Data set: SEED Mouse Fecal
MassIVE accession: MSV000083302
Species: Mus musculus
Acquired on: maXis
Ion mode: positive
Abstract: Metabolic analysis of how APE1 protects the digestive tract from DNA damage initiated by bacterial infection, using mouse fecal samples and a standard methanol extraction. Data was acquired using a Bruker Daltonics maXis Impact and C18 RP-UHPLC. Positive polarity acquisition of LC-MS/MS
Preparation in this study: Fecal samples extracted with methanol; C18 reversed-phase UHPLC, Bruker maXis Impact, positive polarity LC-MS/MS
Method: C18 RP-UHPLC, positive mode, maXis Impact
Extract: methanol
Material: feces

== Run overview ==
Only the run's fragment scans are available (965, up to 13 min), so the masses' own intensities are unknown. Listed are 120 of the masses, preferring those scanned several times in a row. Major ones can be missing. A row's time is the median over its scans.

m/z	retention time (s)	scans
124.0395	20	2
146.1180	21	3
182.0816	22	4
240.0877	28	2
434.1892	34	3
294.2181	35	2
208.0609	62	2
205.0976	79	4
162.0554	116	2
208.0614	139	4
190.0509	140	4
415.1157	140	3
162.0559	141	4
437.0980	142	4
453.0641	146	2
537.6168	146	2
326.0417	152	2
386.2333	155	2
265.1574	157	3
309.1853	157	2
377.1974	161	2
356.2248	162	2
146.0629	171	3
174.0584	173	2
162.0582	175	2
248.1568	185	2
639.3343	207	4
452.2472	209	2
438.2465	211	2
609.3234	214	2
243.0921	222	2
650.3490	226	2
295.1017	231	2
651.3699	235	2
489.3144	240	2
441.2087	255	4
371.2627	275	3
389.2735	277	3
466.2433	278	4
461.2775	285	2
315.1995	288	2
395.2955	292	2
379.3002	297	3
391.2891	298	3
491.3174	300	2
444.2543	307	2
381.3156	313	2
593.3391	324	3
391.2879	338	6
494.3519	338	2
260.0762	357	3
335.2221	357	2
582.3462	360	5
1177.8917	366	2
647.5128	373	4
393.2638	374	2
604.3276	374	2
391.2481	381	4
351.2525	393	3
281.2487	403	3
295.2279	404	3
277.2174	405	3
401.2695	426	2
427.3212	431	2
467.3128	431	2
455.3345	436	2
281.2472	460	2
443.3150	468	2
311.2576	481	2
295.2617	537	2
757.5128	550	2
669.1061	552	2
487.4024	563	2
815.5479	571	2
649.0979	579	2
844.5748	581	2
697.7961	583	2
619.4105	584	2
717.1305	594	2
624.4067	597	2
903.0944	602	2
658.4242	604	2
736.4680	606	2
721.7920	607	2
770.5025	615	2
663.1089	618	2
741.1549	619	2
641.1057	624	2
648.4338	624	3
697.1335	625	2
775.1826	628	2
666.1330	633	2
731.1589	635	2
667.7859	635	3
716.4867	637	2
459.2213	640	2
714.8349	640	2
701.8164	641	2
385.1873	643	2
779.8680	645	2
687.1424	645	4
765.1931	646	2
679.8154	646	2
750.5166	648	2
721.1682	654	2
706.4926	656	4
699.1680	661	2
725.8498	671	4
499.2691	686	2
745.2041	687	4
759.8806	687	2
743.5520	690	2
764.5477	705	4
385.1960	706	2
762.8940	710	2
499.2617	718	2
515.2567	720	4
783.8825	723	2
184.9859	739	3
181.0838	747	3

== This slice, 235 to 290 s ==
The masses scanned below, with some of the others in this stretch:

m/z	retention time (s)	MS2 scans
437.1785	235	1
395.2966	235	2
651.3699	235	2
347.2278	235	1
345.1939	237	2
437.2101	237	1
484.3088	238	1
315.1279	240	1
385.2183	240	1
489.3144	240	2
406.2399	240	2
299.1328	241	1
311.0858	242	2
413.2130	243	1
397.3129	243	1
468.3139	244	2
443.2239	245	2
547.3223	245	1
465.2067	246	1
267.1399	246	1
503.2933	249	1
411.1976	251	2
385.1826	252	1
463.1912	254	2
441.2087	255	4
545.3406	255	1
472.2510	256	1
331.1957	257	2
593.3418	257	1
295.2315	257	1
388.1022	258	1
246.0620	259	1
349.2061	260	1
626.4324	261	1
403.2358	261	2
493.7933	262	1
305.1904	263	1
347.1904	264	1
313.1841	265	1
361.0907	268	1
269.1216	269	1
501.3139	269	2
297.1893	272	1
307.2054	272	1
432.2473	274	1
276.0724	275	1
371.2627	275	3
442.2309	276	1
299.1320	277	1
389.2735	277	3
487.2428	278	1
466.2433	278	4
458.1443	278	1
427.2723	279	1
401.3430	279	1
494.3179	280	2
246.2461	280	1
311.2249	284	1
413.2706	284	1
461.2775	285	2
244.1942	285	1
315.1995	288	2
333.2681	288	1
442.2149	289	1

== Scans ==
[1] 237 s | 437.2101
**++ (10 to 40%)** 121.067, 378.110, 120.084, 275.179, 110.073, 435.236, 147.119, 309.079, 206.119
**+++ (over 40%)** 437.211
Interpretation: Ion formula probably C23H30N2NaO5+. This ion alone may not settle the call. (p = 0.71).
Peak formulas, by exact mass: m/z 121.067 C8H9O+; m/z 147.119 C11H15+; m/z 206.119 C12H16NO2+; m/z 437.211 C23H30N2NaO5+ (precursor)

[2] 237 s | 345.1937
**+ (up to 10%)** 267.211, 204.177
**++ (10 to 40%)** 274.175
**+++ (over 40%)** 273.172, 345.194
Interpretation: Likely formula C15H30O7 ([M+Na]+, ion C15H30NaO7+). A better scan would help confirm this. (p = 0.81).
Candidates for C15H30O7 [M+Na]+, with the chance of each: CCCCOCCOCCOCCOCCOCCC(=O)O (0.33); something else (0.67)

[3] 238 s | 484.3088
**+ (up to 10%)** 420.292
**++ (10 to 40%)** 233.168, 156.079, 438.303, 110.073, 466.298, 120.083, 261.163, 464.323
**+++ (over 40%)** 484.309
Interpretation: Losses from the precursor: H2O to 466.298, CH2O2 to 438.303, CH2O2 + H2O to 420.292.

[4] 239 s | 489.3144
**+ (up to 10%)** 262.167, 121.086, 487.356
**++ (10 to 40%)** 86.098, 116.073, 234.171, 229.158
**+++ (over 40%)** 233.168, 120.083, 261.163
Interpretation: Composition C26H41N4O5+; not identified further. A better scan would help confirm this. (p = 0.92).
Peak formulas, by exact mass: m/z 86.098 C5H12N+; m/z 116.073 C5H10NO2+; m/z 120.083 C8H10N+; m/z 233.168 C14H21N2O+

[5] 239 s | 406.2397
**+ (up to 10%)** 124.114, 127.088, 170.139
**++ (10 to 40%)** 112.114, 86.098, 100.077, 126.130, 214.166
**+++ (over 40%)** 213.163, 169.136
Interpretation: Likely formula C21H31N3O5 ([M+H]+, ion C21H32N3O5+). A better scan would help confirm this. (p = 0.84).
Peak formulas, by exact mass: m/z 86.098 C5H12N+; m/z 100.077 C5H10NO+; m/z 112.114 C7H14N+; m/z 124.114 C8H14N+; m/z 126.130 C8H16N+; m/z 127.088 C6H11N2O+; m/z 169.136 C9H17N2O+

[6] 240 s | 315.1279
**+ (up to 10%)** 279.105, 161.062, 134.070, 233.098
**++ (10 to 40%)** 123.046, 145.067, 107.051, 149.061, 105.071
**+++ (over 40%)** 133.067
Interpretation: Likely formula C18H18O5 ([M+H]+, ion C18H19O5+). (p = 0.93).
Peak formulas, by exact mass: m/z 105.071 C8H9+; m/z 107.051 C7H7O+; m/z 123.046 C7H7O2+; m/z 133.067 C9H9O+; m/z 145.067 C10H9O+; m/z 149.061 C9H9O2+; m/z 161.062 C10H9O2+; m/z 233.098 C17H13O+; m/z 279.105 C18H15O3+ (2 H2O lost)
Candidates for C18H18O5 [M+H]+, with the chance of each: 5-Hydroxyenterolactone, O=C1OCC(Cc2cccc(O)c2)C1Cc1cc(O)cc(O)c1 (0.21); 4'-Hydroxyenterolactone, O=C1OCC(Cc2ccc(O)c(O)c2)C1Cc1cccc(O)c1 (0.10); 4-Hydroxyenterolactone, O=C1OCC(Cc2cccc(O)c2)C1Cc1ccc(O)c(O)c1 (0.08); 2-Hydroxyenterolactone, O=C1OCC(Cc2cccc(O)c2)C1Cc1cccc(O)c1O (0.04); 6-Hydroxyenterolactone, O=C1OCC(Cc2cccc(O)c2)C1Cc1cc(O)ccc1O (0.04); something else (0.53)

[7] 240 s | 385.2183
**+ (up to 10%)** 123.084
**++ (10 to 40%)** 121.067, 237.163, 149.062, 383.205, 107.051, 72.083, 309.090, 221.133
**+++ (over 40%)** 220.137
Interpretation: Ion formula probably C22H29N2O4+. A better scan would help confirm this. (p = 0.72).
Peak formulas, by exact mass: m/z 72.083 C4H10N+; m/z 107.051 C7H7O+; m/z 121.067 C8H9O+; m/z 149.062 C9H9O2+; m/z 220.137 C13H18NO2+; m/z 221.133 C17H17+

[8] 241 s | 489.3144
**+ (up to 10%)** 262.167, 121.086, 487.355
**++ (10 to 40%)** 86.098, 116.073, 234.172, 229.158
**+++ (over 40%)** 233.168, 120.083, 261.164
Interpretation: Composition C26H41N4O5+; not identified further. (p = 0.93). Class: Polypeptides. A better scan would help confirm this.
Peak formulas, by exact mass: m/z 86.098 C5H12N+; m/z 116.073 C5H10NO2+; m/z 120.083 C8H10N+; m/z 233.168 C14H21N2O+

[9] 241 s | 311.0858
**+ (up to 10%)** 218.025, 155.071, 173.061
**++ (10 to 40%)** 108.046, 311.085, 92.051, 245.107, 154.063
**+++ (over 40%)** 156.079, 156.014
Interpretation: Tentatively Sulfadimethoxine, COc1cc(NS(=O)(=O)c2ccc(N)cc2)nc(OC)n1 (C12H14N4O4S, [M+H]+). A better scan would help confirm this. (p = 0.65).
Peak formulas, by exact mass: m/z 92.051 C6H6N+; m/z 108.046 C6H6NO+; m/z 155.071 C8H11O3+; m/z 156.014 C6H6NO2S+; m/z 218.025 C6H8N3O4S+ (C6H7N lost); m/z 245.107 C12H13N4O2+ (H2O2S lost); m/z 311.085 C12H15N4O4S+ (precursor)
Candidates for C12H14N4O4S [M+H]+, with the chance of each: Sulfadimethoxine, COc1cc(NS(=O)(=O)c2ccc(N)cc2)nc(OC)n1 (0.65); sulphamoprine, COc1cc(OC)nc(NS(=O)(=O)c2ccc(N)cc2)n1 (0.08); Sulfadoxine, COc1ncnc(NS(=O)(=O)c2ccc(N)cc2)c1OC (0.04); something else (0.23)

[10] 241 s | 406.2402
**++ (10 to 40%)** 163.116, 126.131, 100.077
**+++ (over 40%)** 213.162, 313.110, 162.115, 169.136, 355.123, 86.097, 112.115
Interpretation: Likely formula C21H31N3O5 ([M+H]+, ion C21H32N3O5+). A better scan would help confirm this. (p = 0.79).
Peak formulas, by exact mass: m/z 86.097 C5H12N+; m/z 100.077 C5H10NO+; m/z 112.115 C7H14N+; m/z 162.115 C7H16NO3+; m/z 169.136 C9H17N2O+; m/z 213.162 C11H21N2O2+

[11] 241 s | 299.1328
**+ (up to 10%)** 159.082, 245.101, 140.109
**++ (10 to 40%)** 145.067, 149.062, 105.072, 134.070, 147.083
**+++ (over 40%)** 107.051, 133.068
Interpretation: Tentatively Enterolactone, O=C1OCC(Cc2cccc(O)c2)C1Cc1cccc(O)c1 (C18H18O4, [M+H]+). A better scan would help confirm this. (p = 0.53).
Peak formulas, by exact mass: m/z 105.072 C8H9+; m/z 107.051 C7H7O+; m/z 133.068 C9H9O+; m/z 145.067 C10H9O+; m/z 147.083 C10H11O+; m/z 149.062 C9H9O2+; m/z 159.082 C11H11O+
Candidates for C18H18O4 [M+H]+, with the chance of each: Enterolactone, O=C1OCC(Cc2cccc(O)c2)C1Cc1cccc(O)c1 (0.53); 4,5-bis[(3-hydroxyphenyl)methyl]oxolan-3-one, O=C1COC(Cc2cccc(O)c2)C1Cc1cccc(O)c1 (0.10); something else (0.37)

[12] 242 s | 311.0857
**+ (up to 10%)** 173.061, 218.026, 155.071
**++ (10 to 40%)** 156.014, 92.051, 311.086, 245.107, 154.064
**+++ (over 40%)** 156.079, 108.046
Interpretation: Tentatively Sulfadimethoxine, COc1cc(NS(=O)(=O)c2ccc(N)cc2)nc(OC)n1 (C12H14N4O4S, [M+H]+). A better scan would help confirm this. (p = 0.62).
Peak formulas, by exact mass: m/z 92.051 C6H6N+; m/z 108.046 C6H6NO+; m/z 155.071 C8H11O3+; m/z 156.014 C6H6NO2S+; m/z 245.107 C12H13N4O2+ (H2O2S lost); m/z 311.086 C12H15N4O4S+ (precursor)
Candidates for C12H14N4O4S [M+H]+, with the chance of each: Sulfadimethoxine, COc1cc(NS(=O)(=O)c2ccc(N)cc2)nc(OC)n1 (0.62); sulphamoprine, COc1cc(OC)nc(NS(=O)(=O)c2ccc(N)cc2)n1 (0.07); Sulfadoxine, COc1ncnc(NS(=O)(=O)c2ccc(N)cc2)c1OC (0.04); something else (0.27)

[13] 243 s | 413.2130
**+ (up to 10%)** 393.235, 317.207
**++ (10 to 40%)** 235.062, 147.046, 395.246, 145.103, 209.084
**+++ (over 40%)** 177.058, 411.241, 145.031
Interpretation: Ion formula probably C23H29N2O5+. A better scan would help confirm this. (p = 0.60).
Peak formulas, by exact mass: m/z 145.031 C9H5O2+; m/z 145.103 C11H13+; m/z 147.046 C9H7O2+; m/z 209.084 C11H13O4+; m/z 235.062 C12H11O5+

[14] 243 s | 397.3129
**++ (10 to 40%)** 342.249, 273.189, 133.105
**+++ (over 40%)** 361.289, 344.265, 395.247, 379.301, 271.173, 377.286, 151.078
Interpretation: Ion formula probably C27H41O2+.

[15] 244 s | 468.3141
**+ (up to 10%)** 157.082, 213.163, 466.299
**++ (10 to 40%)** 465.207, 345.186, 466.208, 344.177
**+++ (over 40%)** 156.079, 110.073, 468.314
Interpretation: Ion formula probably C24H42N3O6+. A better scan would help confirm this. (p = 0.78).
Peak formulas, by exact mass: m/z 110.073 C5H8N3+; m/z 468.314 C24H42N3O6+ (precursor)

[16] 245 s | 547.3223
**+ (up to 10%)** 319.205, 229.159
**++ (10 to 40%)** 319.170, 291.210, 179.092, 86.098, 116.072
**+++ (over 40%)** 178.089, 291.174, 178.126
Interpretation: Likely formula C28H42N4O7 ([M+H]+, ion C28H43N4O7+). (p = 0.91).
Peak formulas, by exact mass: m/z 86.098 C5H12N+; m/z 116.072 C5H10NO2+; m/z 178.089 C10H12NO2+; m/z 178.126 C11H16NO+; m/z 319.170 C17H23N2O4+

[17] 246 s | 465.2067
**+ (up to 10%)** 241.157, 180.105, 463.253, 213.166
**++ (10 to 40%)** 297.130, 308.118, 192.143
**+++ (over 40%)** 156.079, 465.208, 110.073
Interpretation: Not annotated.

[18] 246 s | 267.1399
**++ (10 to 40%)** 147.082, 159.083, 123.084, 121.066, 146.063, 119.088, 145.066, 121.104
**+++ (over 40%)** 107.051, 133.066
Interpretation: Likely formula C18H18O2 ([M+H]+, ion C18H19O2+). (p = 0.72).
Peak formulas, by exact mass: m/z 107.051 C7H7O+; m/z 119.088 C9H11+; m/z 121.066 C8H9O+; m/z 121.104 C9H13+; m/z 133.066 C9H9O+; m/z 145.066 C10H9O+; m/z 147.082 C10H11O+
Candidates for C18H18O2 [M+H]+, with the chance of each: 4b,5,6,10b,11,12-hexahydrochrysene-2,8-diol, Oc1ccc2c(c1)CCC1c3ccc(O)cc3CCC21 (0.07); Oc1ccc2c(c1)CCC1(C2)Cc2ccc(O)cc2C1 (0.05); Oc1ccc2c(c1)CC1(CC2)Cc2ccc(O)cc2C1 (0.04); something else (0.84)

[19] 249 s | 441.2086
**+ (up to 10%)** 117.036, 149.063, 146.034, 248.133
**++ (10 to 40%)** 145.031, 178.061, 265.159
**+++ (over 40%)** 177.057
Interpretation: Tentatively Diferuloyl putrescine, COc1cc(C=CC(=O)NCCCCNC(=O)C=Cc2ccc(O)c(OC)c2)ccc1O or a related isomer (C24H28N2O6, [M+H]+). A better scan would help confirm this. (p = 0.54).
Peak formulas, by exact mass: m/z 117.036 C8H5O+; m/z 145.031 C9H5O2+; m/z 177.057 C10H9O3+
Candidates for C24H28N2O6 [M+H]+, with the chance of each: Diferuloyl putrescine, COc1cc(C=CC(=O)NCCCCNC(=O)C=Cc2ccc(O)c(OC)c2)ccc1O (0.42); something else (0.58)

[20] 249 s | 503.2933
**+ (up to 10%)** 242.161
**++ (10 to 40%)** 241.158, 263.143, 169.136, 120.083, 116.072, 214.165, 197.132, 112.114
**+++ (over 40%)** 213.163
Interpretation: Ion formula probably C26H39N4O6+. A better scan would help confirm this. (p = 0.88).
Peak formulas, by exact mass: m/z 112.114 C7H14N+; m/z 116.072 C5H10NO2+; m/z 120.083 C8H10N+; m/z 169.136 C9H17N2O+

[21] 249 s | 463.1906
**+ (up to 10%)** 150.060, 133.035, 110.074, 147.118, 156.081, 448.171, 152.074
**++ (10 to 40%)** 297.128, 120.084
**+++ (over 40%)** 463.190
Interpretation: Comes out with scan 19, and the two masses fit one molecule, C24H28N2O6, as [M+H]+ there and [M+Na]+ here. Tentatively Diferuloyl putrescine, COc1cc(C=CC(=O)NCCCCNC(=O)C=Cc2ccc(O)c(OC)c2)ccc1O or a related isomer (C24H28N2O6, [M+Na]+). This ion alone may not settle the call. (p = 0.60).
Peak formulas, by exact mass: m/z 147.118 C11H15+; m/z 463.190 C24H28N2NaO6+ (precursor)

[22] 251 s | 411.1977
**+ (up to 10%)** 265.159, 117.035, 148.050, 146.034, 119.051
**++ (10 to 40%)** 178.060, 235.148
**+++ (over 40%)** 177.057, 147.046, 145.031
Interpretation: Likely COc1cc(C=CC(=O)NCCCCNC(=O)C=Cc2ccc(O)cc2)ccc1O (C23H26N2O5, [M+H]+). A better scan would help confirm this. (p = 0.72).
Peak formulas, by exact mass: m/z 117.035 C8H5O+; m/z 119.051 C8H7O+ (*C=Cc1ccc(O)cc1); m/z 145.031 C9H5O2+; m/z 147.046 C9H7O2+ coumaroyl acylium; m/z 177.057 C10H9O3+ feruloyl acylium
Candidates for C23H26N2O5 [M+H]+, with the chance of each: COc1cc(C=CC(=O)NCCCCNC(=O)C=Cc2ccc(O)cc2)ccc1O (0.72); something else (0.28)

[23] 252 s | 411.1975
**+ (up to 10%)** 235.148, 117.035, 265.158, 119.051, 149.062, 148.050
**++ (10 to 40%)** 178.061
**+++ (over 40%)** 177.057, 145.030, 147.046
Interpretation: Likely COc1cc(C=CC(=O)NCCCCNC(=O)C=Cc2ccc(O)cc2)ccc1O (C23H26N2O5, [M+H]+). (p = 0.73).
Peak formulas, by exact mass: m/z 117.035 C8H5O+; m/z 119.051 C8H7O+ (*C=Cc1ccc(O)cc1); m/z 145.030 C9H5O2+; m/z 147.046 C9H7O2+ coumaroyl acylium; m/z 149.062 C9H9O2+; m/z 177.057 C10H9O3+ feruloyl acylium
Candidates for C23H26N2O5 [M+H]+, with the chance of each: COc1cc(C=CC(=O)NCCCCNC(=O)C=Cc2ccc(O)cc2)ccc1O (0.73); Coumaroyl feruloylputrescine, COc1cc(C=CC(=O)N(CCCCN)C(=O)C=Cc2ccc(O)cc2)ccc1O (0.04); something else (0.23)

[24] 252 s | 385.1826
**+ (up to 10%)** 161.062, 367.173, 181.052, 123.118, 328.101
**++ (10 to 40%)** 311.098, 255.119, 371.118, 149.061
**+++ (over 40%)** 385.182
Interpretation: Losses from the precursor: H2O to 367.173. Fragments with one fitting formula: 123.118 C9H15+.

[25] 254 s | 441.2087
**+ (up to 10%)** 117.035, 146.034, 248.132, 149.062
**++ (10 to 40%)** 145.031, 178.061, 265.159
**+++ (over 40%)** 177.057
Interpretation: Tentatively Diferuloyl putrescine, COc1cc(C=CC(=O)NCCCCNC(=O)C=Cc2ccc(O)c(OC)c2)ccc1O or a related isomer (C24H28N2O6, [M+H]+). A better scan would help confirm this. (p = 0.52).
Peak formulas, by exact mass: m/z 117.035 C8H5O+; m/z 145.031 C9H5O2+; m/z 177.057 C10H9O3+
Candidates for C24H28N2O6 [M+H]+, with the chance of each: Diferuloyl putrescine, COc1cc(C=CC(=O)NCCCCNC(=O)C=Cc2ccc(O)c(OC)c2)ccc1O (0.38); something else (0.62)

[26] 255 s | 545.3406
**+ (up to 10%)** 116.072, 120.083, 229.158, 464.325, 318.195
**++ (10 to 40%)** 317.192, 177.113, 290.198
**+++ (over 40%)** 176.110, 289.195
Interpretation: Likely formula C29H44N4O6 ([M+H]+, ion C29H45N4O6+). (p = 0.76).
Peak formulas, by exact mass: m/z 116.072 C5H10NO2+; m/z 120.083 C8H10N+; m/z 176.110 C11H14NO+

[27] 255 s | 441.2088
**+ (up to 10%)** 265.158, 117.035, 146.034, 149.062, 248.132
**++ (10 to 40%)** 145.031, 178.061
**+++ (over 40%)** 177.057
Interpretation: Likely Diferuloyl putrescine, COc1cc(C=CC(=O)NCCCCNC(=O)C=Cc2ccc(O)c(OC)c2)ccc1O (C24H28N2O6, [M+H]+). A better scan would help confirm this. (p = 0.70).
Peak formulas, by exact mass: m/z 117.035 C8H5O+; m/z 145.031 C9H5O2+; m/z 177.057 C10H9O3+ feruloyl acylium
Candidates for C24H28N2O6 [M+H]+, with the chance of each: Diferuloyl putrescine, COc1cc(C=CC(=O)NCCCCNC(=O)C=Cc2ccc(O)c(OC)c2)ccc1O (0.70); something else (0.30)

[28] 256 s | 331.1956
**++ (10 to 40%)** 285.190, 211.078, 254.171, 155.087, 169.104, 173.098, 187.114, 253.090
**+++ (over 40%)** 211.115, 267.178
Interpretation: Tentatively 15-Hydroxy-7-oxodehydroabietic acid, CC(C)(O)c1ccc2c(c1)C(=O)CC1C(C)(C(=O)O)CCCC21C or a related isomer (C20H26O4, [M+H]+). (p = 0.65).
Peak formulas, by exact mass: m/z 155.087 C12H11+; m/z 169.104 C13H13+; m/z 173.098 C12H13O+; m/z 187.114 C13H15O+; m/z 211.115 C15H15O+; m/z 267.178 C19H23O+ (CH2O2 + H2O lost); m/z 285.190 C19H25O2+ (CH2O2 lost)
Candidates for C20H26O4 [M+H]+, with the chance of each: 15-Hydroxy-7-oxodehydroabietic acid, CC(C)(O)c1ccc2c(c1)C(=O)CC1C(C)(C(=O)O)CCCC21C (0.24); C=C(CO)c1ccc2c(c1)C(O)CC1C(C)(C(=O)O)CCCC21C (0.12); something else (0.64)

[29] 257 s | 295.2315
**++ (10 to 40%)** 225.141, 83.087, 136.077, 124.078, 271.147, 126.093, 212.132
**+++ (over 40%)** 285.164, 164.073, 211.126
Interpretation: Fragments with one fitting formula: 83.087 C6H11+.

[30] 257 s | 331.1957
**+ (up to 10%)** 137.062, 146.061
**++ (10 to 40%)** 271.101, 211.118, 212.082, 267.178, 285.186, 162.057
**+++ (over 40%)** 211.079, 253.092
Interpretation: Ion formula probably C20H27O4+. A better scan would help confirm this. Much of the strong signal is not assigned to this ion.

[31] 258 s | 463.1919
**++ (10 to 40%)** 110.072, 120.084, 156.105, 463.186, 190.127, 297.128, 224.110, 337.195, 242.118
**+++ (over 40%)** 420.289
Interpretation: Appears at about the same time as scan 27, and the two masses fit one molecule, C24H28N2O6, as [M+H]+ there and [M+Na]+ here. Without that clue: Fragments with one fitting formula: 156.105 C8H14NO2+.

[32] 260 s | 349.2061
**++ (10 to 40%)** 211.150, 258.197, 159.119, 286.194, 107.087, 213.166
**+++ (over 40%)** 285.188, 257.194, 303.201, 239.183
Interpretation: Likely formula C20H28O5 ([M+H]+, ion C20H29O5+). (p = 0.93).
Peak formulas, by exact mass: m/z 107.087 C8H11+; m/z 159.119 C12H15+; m/z 211.150 C16H19+; m/z 213.166 C16H21+; m/z 239.183 C18H23+; m/z 257.194 C18H25O+ (C2H4O4 lost); m/z 285.188 C19H25O2+ (CH2O2 + H2O lost); m/z 303.201 C19H27O3+ (CH2O2 lost)
Candidates for C20H28O5 [M+H]+, with the chance of each: Gibberellin A53, C=C1CC23CC1(O)CCC2C1(C)CCCC(C)(C(=O)O)C1C3C(=O)O (0.15); C=C1CC23CC1CCC2C1(CO)CCCC(C)(C(=O)O)C1C3C(=O)O (0.13); Gibberellin A14, C=C1CC23CC1CCC2C1(C)CCC(O)C(C)(C(=O)O)C1C3C(=O)O (0.08); C=C1CC23CC1CCC2C1(C)CCCC(C)(C(=O)O)C1(O)C3C(=O)O (0.04); something else (0.60)

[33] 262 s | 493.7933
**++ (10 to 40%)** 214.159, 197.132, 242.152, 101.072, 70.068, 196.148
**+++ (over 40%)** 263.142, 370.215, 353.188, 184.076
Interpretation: Fragments with one fitting formula: 101.072 C4H9N2O+.

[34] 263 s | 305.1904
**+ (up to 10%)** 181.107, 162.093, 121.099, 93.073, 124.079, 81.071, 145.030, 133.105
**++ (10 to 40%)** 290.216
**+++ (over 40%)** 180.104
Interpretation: Tentative formulas, best first: C14H29N2O3S+, score 0.11.

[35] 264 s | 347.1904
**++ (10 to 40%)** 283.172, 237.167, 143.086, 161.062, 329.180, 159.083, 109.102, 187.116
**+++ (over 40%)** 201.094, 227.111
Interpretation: Likely formula C20H26O5 ([M+H]+, ion C20H27O5+). (p = 0.76).
Peak formulas, by exact mass: m/z 109.102 C8H13+; m/z 143.086 C11H11+; m/z 159.083 C11H11O+; m/z 161.062 C10H9O2+; m/z 201.094 C13H13O2+; m/z 227.111 C15H15O2+; m/z 237.167 C18H21+; m/z 283.172 C19H23O2+ (CH2O2 + H2O lost); m/z 329.180 C20H25O4+ (H2O lost)

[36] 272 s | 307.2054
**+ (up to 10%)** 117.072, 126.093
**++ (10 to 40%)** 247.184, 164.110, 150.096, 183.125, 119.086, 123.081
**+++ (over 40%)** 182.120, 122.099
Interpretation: Ion formula probably C17H27N2O3+. (p = 0.51).
Peak formulas, by exact mass: m/z 117.072 C9H9+; m/z 119.086 C9H11+; m/z 122.099 C8H12N+; m/z 123.081 C8H11O+; m/z 126.093 C7H12NO+; m/z 164.110 C10H14NO+; m/z 182.120 C10H16NO2+; m/z 247.184 C15H23N2O+ (C2H4O2 lost)

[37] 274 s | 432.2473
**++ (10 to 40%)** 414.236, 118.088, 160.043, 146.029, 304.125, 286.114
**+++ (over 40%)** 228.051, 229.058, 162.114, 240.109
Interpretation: Likely formula C21H37NO6S ([M+H]+, ion C21H38NO6S+). (p = 0.71).
Peak formulas, by exact mass: m/z 118.088 C5H12NO2+; m/z 146.029 C5H8NO2S+; m/z 160.043 C6H10NO2S+; m/z 162.114 C7H16NO3+; m/z 240.109 C12H18NO2S+; m/z 286.114 C13H20NO4S+; m/z 304.125 C13H22NO5S+; m/z 414.236 C21H36NO5S+ (H2O lost)

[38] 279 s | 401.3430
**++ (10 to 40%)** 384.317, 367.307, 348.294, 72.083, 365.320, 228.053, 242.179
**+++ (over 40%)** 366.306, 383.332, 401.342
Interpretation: Ion formula probably C27H45O2+.

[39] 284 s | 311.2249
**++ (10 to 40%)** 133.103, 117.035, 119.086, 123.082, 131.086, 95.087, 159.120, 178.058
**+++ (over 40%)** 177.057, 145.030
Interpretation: Ion formula probably C18H31O4+. A better scan would help confirm this.

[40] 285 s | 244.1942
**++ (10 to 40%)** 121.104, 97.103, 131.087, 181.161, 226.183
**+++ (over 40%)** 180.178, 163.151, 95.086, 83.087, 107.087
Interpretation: Likely formula C13H25NO3 ([M+H]+, ion C13H26NO3+). (p = 0.99). Class: Fatty Acyls.
Peak formulas, by exact mass: m/z 83.087 C6H11+; m/z 95.086 C7H11+; m/z 97.103 C7H13+; m/z 107.087 C8H11+; m/z 131.087 C10H11+; m/z 163.151 C12H19+; m/z 180.178 C12H22N+ (CH2O2 + H2O lost); m/z 181.161 C12H21O+ (CH5NO2 lost); m/z 226.183 C13H24NO2+ (H2O lost)
Candidates for C13H25NO3 [M+H]+, with the chance of each: 13-amino-13-oxotridecanoic acid, NC(=O)CCCCCCCCCCCC(=O)O (in silico) (0.14); something else (0.86)

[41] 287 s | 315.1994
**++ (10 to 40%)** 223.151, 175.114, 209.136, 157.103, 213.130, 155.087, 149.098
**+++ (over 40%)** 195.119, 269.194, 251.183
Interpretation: Likely formula C20H26O3 ([M+H]+, ion C20H27O3+). (p = 0.83). Class: Prenol lipids.
Peak formulas, by exact mass: m/z 149.098 C10H13O+; m/z 155.087 C12H11+; m/z 157.103 C12H13+; m/z 175.114 C12H15O+; m/z 195.119 C15H15+; m/z 209.136 C16H17+; m/z 213.130 C15H17O+; m/z 223.151 C17H19+ (C3H8O3 lost); m/z 251.183 C19H23+ (CH2O2 + H2O lost); m/z 269.194 C19H25O+ (CH2O2 lost)

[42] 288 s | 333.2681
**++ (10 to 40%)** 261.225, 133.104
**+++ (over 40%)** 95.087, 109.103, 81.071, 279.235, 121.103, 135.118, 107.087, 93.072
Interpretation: Likely formula C18H36O5 ([M+H]+, ion C18H37O5+). (p = 0.97).
Peak formulas, by exact mass: m/z 81.071 C6H9+; m/z 93.072 C7H9+; m/z 95.087 C7H11+; m/z 107.087 C8H11+; m/z 109.103 C8H13+; m/z 121.103 C9H13+; m/z 133.104 C10H13+; m/z 135.118 C10H15+; m/z 261.225 C18H29O+; m/z 279.235 C18H31O2+ (3 H2O lost)

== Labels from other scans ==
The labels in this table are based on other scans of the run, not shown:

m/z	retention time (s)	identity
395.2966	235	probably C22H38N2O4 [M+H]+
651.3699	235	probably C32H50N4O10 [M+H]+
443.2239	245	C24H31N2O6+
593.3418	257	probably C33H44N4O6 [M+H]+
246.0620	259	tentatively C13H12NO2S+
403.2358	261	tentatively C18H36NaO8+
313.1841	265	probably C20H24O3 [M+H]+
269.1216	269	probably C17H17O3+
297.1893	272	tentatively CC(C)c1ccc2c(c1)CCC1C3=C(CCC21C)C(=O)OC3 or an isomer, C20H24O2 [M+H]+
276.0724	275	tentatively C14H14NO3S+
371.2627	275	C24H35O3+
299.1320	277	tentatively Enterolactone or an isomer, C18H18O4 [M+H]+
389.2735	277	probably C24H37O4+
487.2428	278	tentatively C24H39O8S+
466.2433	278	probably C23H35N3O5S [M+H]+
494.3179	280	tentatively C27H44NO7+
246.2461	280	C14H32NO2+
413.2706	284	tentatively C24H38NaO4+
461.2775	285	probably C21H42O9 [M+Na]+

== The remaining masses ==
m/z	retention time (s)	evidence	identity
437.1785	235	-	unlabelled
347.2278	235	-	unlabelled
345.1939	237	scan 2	probably C15H30O7 [M+Na]+
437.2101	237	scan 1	tentatively C23H30N2NaO5+
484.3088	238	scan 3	unlabelled
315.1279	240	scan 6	probably C18H18O5 [M+H]+
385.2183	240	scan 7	tentatively C22H29N2O4+
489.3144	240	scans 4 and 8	probably C26H41N4O5+
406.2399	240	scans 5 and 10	probably C21H31N3O5 [M+H]+
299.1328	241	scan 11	tentatively Enterolactone, C18H18O4 [M+H]+
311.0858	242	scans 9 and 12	tentatively Sulfadimethoxine, C12H14N4O4S [M+H]+, often an added standard
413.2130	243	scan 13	tentatively C23H29N2O5+
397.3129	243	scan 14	tentatively C27H41O2+
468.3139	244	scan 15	tentatively C24H42N3O6+
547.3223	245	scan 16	probably C28H42N4O7 [M+H]+
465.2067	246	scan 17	unlabelled
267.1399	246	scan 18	probably C18H18O2 [M+H]+
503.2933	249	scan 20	tentatively C26H39N4O6+
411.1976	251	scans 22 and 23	likely COc1cc(C=CC(=O)NCCCCNC(=O)C=Cc2ccc(O)cc2)ccc1O, C23H26N2O5 [M+H]+
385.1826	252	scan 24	unlabelled
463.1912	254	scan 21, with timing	probably [M+Na]+ of the molecule that gives 441.2087 (likely Diferuloyl putrescine)
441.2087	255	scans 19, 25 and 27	likely Diferuloyl putrescine, C24H28N2O6 [M+H]+
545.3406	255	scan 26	probably C29H44N4O6 [M+H]+
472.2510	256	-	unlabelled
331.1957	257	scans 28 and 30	tentatively 15-Hydroxy-7-oxodehydroabietic acid or an isomer, C20H26O4 [M+H]+
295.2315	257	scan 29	unlabelled
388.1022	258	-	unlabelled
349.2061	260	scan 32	probably C20H28O5 [M+H]+
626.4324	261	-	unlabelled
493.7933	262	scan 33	unlabelled
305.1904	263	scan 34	unlabelled
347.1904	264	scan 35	probably C20H26O5 [M+H]+
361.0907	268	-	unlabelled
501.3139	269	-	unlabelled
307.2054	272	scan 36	tentatively C17H27N2O3+
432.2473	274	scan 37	probably C21H37NO6S [M+H]+
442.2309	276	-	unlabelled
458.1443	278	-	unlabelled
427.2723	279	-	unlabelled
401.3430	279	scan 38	tentatively C27H45O2+
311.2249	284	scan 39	tentatively C18H31O4+
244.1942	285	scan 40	probably C13H25NO3 [M+H]+
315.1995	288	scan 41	probably C20H26O3 [M+H]+
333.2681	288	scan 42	probably C18H36O5 [M+H]+
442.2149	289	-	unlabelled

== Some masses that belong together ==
- At 255 s, 2 masses probably come from one molecule, likely Diferuloyl putrescine (C24H28N2O6): 441.2087 [M+H]+ and 463.1912 [M+Na]+.